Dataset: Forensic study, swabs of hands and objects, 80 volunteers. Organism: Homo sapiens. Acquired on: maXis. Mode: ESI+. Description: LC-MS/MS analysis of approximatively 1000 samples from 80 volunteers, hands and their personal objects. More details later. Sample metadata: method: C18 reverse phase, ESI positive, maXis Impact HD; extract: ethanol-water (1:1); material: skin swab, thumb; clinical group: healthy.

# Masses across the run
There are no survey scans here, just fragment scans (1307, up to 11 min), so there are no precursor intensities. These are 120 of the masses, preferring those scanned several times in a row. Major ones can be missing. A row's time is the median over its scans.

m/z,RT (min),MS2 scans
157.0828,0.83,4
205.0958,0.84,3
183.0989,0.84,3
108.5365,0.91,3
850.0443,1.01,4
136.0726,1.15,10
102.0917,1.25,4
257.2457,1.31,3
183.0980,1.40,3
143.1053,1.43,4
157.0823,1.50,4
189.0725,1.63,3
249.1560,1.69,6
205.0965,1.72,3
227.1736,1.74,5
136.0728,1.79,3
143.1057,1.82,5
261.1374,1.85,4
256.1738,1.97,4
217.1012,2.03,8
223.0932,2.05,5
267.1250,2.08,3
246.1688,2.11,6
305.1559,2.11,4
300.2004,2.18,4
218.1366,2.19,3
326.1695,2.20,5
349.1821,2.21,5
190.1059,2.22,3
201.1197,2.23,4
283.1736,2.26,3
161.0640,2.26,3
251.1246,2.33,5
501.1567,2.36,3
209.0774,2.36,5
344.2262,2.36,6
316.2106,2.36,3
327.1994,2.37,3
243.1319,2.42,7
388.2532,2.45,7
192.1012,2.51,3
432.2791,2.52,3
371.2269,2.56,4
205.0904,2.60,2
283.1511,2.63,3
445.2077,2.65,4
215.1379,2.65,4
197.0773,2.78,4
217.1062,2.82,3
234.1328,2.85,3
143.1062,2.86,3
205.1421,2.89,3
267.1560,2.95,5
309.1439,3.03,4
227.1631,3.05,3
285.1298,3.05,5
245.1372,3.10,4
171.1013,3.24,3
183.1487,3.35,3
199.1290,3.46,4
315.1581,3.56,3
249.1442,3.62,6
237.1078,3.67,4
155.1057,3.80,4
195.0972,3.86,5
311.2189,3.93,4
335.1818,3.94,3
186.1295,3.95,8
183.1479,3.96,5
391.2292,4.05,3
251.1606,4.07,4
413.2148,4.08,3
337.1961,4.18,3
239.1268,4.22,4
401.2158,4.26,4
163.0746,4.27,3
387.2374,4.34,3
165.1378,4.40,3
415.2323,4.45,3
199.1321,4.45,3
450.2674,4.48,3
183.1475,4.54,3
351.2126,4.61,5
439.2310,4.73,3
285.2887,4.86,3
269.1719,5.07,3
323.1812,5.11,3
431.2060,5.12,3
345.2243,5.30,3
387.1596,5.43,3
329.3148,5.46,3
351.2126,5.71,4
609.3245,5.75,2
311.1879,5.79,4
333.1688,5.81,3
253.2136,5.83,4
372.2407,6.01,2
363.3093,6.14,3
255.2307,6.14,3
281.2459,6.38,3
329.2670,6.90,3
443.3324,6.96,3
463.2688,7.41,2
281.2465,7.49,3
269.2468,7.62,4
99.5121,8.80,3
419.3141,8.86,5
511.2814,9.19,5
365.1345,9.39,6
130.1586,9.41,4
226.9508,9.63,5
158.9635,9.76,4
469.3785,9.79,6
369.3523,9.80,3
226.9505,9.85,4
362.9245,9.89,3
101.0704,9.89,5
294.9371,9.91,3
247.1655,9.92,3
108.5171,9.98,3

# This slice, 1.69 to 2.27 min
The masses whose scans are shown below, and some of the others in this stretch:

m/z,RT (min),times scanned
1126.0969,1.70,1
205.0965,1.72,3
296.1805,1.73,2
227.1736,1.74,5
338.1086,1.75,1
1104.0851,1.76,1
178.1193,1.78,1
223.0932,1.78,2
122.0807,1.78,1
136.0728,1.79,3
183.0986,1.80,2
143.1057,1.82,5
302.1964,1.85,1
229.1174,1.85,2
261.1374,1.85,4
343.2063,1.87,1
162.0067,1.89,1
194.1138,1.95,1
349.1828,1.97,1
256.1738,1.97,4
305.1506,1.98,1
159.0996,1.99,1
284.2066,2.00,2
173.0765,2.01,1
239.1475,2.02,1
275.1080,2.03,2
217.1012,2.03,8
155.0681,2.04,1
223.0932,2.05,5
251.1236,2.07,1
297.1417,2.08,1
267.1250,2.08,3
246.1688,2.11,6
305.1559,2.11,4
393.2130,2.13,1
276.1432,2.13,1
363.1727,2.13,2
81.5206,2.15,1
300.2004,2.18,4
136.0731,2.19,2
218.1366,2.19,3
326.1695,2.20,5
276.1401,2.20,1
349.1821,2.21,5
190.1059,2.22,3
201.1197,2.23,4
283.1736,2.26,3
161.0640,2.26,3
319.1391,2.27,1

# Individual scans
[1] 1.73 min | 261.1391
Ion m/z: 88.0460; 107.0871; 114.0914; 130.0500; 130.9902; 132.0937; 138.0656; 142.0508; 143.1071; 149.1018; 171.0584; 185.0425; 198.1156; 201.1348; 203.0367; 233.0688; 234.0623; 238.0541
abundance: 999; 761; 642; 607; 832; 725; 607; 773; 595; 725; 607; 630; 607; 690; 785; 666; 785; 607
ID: No confident formula. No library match.

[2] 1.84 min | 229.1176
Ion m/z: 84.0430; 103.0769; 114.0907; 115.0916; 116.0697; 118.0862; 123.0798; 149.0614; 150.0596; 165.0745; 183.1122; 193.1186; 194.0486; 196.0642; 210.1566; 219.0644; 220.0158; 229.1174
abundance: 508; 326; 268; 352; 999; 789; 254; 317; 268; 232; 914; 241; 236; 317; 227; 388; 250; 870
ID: C10H17N2O4+; most likely C10H16N2O4 as [M+H]+. No structure assigned.

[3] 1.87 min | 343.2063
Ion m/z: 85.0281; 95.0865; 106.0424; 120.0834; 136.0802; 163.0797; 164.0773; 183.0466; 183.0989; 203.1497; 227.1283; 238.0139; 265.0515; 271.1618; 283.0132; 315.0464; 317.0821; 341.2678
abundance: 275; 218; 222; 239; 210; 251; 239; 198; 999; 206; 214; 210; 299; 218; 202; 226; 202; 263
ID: Fragments with one fitting formula: 85.0281 C4H5O2+. No confident formula. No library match.

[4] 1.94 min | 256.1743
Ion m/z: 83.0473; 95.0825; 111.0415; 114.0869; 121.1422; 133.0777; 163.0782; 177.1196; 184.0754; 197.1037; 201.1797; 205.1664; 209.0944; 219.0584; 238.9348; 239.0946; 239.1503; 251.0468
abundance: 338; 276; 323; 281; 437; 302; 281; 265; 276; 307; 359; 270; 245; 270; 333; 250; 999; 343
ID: The ion is C10H26NO6+. This scan alone may not settle the call. Much of the strong signal is not assigned to this ion.

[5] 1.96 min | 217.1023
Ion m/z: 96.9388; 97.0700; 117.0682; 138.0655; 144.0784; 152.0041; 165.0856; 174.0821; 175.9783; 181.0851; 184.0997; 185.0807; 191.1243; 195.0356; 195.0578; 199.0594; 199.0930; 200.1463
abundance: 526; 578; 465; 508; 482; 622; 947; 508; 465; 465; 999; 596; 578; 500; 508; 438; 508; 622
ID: No confident formula. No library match.

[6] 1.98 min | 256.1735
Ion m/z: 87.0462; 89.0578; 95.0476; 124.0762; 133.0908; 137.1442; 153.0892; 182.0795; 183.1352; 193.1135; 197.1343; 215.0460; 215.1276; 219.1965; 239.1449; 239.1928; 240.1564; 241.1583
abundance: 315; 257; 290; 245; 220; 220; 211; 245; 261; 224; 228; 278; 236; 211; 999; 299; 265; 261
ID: Ion formula probably C10H26NO6+. This scan alone may not settle the call. Much of the strong signal is not assigned to this ion.

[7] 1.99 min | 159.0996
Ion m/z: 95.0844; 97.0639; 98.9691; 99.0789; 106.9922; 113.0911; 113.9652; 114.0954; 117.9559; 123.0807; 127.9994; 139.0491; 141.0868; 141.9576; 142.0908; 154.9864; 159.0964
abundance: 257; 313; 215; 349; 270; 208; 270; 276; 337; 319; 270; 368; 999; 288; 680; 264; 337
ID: Losses from the precursor: C2H4O2 to 99.0789, CH2O2 + H2O to 95.0844. No confident formula. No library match.

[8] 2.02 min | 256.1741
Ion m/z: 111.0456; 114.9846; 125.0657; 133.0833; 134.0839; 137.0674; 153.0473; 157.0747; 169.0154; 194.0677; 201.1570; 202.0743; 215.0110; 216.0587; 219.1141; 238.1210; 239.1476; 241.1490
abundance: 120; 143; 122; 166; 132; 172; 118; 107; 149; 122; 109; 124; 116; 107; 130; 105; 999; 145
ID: The ion is C10H26NO6+. This scan alone may not settle the call. Much of the strong signal is not assigned to this ion.

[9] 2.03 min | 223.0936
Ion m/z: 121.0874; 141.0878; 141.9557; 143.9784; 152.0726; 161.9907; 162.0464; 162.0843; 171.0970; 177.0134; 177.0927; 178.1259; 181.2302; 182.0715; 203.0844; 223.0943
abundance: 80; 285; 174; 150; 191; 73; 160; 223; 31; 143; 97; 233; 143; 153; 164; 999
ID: Ion formula probably C10H16NaO4+.

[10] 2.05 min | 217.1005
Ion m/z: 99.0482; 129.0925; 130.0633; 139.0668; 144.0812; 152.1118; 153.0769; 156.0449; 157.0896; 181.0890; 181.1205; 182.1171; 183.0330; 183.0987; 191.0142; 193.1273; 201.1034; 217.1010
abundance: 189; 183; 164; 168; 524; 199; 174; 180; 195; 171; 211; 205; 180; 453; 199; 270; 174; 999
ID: No confident formula. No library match.

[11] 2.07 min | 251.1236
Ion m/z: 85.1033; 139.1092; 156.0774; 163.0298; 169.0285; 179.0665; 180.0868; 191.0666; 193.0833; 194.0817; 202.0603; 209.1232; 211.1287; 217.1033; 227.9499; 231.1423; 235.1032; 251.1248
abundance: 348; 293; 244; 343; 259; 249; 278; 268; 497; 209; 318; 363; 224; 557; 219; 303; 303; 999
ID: Ion formula probably C12H20NaO4+. This ion alone may not settle the call. Much of the strong signal is not assigned to this ion.

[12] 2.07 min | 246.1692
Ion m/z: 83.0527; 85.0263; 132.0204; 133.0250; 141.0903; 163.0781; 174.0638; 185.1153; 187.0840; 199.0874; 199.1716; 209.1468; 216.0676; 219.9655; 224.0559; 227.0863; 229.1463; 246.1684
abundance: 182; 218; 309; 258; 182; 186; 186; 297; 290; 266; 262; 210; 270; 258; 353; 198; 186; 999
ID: Ion formula probably C12H24NO4+. Much of the strong signal is not assigned to this ion.

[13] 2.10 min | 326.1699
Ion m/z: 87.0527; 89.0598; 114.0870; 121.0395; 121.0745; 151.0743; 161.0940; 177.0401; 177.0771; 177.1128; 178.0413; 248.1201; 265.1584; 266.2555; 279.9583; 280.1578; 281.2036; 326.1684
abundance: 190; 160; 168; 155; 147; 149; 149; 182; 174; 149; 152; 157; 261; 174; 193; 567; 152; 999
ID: Fragments with one fitting formula: 89.0598 C4H9O2+. No confident formula. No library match.

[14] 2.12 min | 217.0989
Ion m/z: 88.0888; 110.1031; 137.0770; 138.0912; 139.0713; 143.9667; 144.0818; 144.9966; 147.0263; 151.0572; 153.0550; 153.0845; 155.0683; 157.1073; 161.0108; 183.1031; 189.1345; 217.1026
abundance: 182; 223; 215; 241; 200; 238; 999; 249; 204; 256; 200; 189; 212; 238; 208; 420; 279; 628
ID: Fragments with one fitting formula: 157.1073 C6H13N4O+. No confident formula. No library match.

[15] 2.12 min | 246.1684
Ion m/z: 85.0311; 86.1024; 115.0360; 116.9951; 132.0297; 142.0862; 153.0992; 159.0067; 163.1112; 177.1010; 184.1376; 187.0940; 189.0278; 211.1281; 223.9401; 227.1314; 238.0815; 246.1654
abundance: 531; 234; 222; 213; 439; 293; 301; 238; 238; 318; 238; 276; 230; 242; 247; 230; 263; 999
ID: Losses from the precursor: C3H9N to 187.0940. Fragments with one fitting formula: 142.0862 C7H12NO2+. No confident formula. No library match.

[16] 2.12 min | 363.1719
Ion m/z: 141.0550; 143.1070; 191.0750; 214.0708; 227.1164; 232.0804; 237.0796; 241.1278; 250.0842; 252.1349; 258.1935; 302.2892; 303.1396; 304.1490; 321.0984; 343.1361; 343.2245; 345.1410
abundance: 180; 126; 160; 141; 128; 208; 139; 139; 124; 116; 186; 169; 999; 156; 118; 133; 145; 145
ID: Fragments with one fitting formula: 143.1070 C8H15O2+, 141.0550 C7H9O3+. No confident formula. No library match.

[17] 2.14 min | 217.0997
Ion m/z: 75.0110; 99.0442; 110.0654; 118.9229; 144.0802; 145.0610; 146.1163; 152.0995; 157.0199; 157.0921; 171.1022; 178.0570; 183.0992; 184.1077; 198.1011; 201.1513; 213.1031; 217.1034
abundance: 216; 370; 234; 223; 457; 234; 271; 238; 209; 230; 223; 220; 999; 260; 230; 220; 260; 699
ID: Fragments with one fitting formula: 99.0442 C5H7O2+. No confident formula. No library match.

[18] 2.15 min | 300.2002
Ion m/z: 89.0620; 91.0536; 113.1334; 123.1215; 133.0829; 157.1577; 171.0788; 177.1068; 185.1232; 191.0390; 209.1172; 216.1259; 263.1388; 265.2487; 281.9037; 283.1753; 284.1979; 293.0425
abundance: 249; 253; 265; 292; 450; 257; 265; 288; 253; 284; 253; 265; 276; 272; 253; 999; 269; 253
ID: The ion is C12H30NO7+. This scan alone may not settle the call. Much of the strong signal is not assigned to this ion.

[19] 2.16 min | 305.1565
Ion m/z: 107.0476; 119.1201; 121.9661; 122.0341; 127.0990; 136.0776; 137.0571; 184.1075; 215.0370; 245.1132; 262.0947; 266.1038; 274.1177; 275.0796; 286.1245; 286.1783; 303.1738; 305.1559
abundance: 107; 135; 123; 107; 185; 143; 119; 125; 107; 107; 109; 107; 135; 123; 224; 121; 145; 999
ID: Ion formula probably C12H26NaO7+. This ion alone may not settle the call. Much of the strong signal is not assigned to this ion.

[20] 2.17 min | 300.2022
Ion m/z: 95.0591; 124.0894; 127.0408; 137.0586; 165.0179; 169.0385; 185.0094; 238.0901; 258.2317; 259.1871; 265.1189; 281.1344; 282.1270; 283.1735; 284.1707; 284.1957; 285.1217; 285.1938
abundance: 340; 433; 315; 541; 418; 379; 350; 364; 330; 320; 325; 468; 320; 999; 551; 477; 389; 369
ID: Ion formula probably C12H30NO7+. This scan alone may not settle the call. Much of the strong signal is not assigned to this ion.

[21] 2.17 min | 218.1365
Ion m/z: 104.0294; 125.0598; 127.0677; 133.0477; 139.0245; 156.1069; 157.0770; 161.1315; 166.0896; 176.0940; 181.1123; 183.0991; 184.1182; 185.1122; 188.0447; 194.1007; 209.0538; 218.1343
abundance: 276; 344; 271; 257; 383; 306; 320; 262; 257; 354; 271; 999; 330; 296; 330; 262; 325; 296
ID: Ion formula probably C10H20NO4+. This scan alone may not settle the call. Much of the strong signal is not assigned to this ion.

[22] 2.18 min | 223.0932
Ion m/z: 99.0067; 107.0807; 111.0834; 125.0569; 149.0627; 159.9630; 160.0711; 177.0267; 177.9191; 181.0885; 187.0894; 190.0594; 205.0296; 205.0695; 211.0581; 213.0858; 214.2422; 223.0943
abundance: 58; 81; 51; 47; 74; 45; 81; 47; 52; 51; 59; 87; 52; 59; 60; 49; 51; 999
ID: Ion formula probably C10H16NaO4+.

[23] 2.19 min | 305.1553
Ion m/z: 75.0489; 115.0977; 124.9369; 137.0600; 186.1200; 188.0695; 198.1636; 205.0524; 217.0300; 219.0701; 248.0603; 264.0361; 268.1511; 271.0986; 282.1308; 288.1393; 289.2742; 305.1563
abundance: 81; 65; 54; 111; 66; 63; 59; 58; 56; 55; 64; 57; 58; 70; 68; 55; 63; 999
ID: Ion formula probably C12H26NaO7+. This ion alone may not settle the call.

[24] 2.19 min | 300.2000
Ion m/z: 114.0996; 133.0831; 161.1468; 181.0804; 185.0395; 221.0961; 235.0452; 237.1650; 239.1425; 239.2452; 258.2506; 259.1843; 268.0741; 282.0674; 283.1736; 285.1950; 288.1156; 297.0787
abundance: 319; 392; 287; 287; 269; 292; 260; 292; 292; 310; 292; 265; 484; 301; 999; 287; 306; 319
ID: Ion formula probably C12H30NO7+. This scan alone may not settle the call. Much of the strong signal is not assigned to this ion.

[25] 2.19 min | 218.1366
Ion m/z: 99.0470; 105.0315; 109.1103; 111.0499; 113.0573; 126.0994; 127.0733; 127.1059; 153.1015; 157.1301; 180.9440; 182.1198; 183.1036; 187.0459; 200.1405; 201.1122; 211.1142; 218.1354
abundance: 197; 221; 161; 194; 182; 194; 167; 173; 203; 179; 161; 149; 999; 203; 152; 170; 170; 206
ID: Ion formula probably C10H20NO4+. This scan alone may not settle the call. Much of the strong signal is not assigned to this ion.

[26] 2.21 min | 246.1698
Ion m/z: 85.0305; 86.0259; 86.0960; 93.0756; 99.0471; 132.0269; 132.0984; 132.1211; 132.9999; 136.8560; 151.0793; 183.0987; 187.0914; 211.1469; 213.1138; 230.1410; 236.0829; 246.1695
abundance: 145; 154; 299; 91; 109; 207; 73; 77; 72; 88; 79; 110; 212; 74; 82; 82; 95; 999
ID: Ion formula probably C12H24NO4+. This scan alone may not settle the call.

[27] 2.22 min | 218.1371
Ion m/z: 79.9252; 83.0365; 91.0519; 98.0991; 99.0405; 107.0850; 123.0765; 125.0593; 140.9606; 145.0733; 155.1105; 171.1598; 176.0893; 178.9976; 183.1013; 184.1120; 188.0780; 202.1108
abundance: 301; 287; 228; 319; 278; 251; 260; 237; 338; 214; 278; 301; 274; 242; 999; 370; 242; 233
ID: Ion formula probably C10H20NO4+. Much of the strong signal is not assigned to this ion.

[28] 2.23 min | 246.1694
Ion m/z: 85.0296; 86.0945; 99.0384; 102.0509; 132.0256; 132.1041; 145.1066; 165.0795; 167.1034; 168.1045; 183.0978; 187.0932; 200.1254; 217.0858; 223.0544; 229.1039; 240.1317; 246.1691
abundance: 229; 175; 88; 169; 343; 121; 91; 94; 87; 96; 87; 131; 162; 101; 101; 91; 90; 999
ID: Ion formula probably C12H24NO4+.

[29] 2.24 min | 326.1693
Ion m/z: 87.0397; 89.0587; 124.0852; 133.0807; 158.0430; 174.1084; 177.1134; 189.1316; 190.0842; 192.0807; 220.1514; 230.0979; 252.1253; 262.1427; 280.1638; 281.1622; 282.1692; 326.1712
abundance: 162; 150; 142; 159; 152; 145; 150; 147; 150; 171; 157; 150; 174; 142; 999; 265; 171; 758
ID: Ion formula probably C15H24N3O5+. The call may need more than this one scan.

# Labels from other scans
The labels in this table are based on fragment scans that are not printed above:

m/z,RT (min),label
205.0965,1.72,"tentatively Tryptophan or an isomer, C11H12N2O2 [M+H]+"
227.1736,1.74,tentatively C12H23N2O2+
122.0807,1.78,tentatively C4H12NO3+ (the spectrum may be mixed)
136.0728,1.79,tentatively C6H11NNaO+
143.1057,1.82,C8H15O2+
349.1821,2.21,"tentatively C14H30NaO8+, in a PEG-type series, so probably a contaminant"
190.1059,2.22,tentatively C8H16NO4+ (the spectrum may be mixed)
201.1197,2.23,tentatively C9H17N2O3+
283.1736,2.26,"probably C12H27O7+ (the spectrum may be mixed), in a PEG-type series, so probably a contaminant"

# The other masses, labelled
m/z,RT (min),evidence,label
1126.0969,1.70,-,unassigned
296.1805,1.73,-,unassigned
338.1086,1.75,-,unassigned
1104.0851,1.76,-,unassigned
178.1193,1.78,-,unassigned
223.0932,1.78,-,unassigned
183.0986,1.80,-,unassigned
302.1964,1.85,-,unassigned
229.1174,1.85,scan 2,probably C10H16N2O4 [M+H]+
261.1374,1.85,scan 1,unassigned
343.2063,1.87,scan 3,unassigned
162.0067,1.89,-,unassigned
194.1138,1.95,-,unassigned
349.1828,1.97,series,"probably a PEG-type polymer or detergent, one of a series with steps of C2H4O"
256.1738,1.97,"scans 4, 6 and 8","probably C10H26NO6+ (the spectrum may be mixed), in a PEG-type series, so probably a contaminant"
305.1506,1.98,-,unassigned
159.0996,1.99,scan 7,unassigned
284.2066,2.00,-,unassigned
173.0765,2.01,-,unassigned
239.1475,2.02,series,"probably a PEG-type polymer or detergent, one of a series with steps of C2H4O"
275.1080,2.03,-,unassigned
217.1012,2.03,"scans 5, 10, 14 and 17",unassigned
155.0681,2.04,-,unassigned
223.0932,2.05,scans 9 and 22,tentatively C10H16NaO4+
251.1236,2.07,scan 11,tentatively C12H20NaO4+ (the spectrum may be mixed)
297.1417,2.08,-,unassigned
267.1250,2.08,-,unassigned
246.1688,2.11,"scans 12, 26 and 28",tentatively C12H24NO4+ (the spectrum may be mixed)
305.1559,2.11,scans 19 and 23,"tentatively C12H26NaO7+ (the spectrum may be mixed), in a PEG-type series, so probably a contaminant"
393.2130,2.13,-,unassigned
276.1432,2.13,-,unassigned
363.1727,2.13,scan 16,unassigned
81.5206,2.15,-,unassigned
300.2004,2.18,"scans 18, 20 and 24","probably C12H30NO7+ (the spectrum may be mixed), in a PEG-type series, so probably a contaminant"
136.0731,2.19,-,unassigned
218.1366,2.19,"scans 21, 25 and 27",tentatively C10H20NO4+ (the spectrum may be mixed)
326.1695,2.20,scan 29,tentatively C15H24N3O5+
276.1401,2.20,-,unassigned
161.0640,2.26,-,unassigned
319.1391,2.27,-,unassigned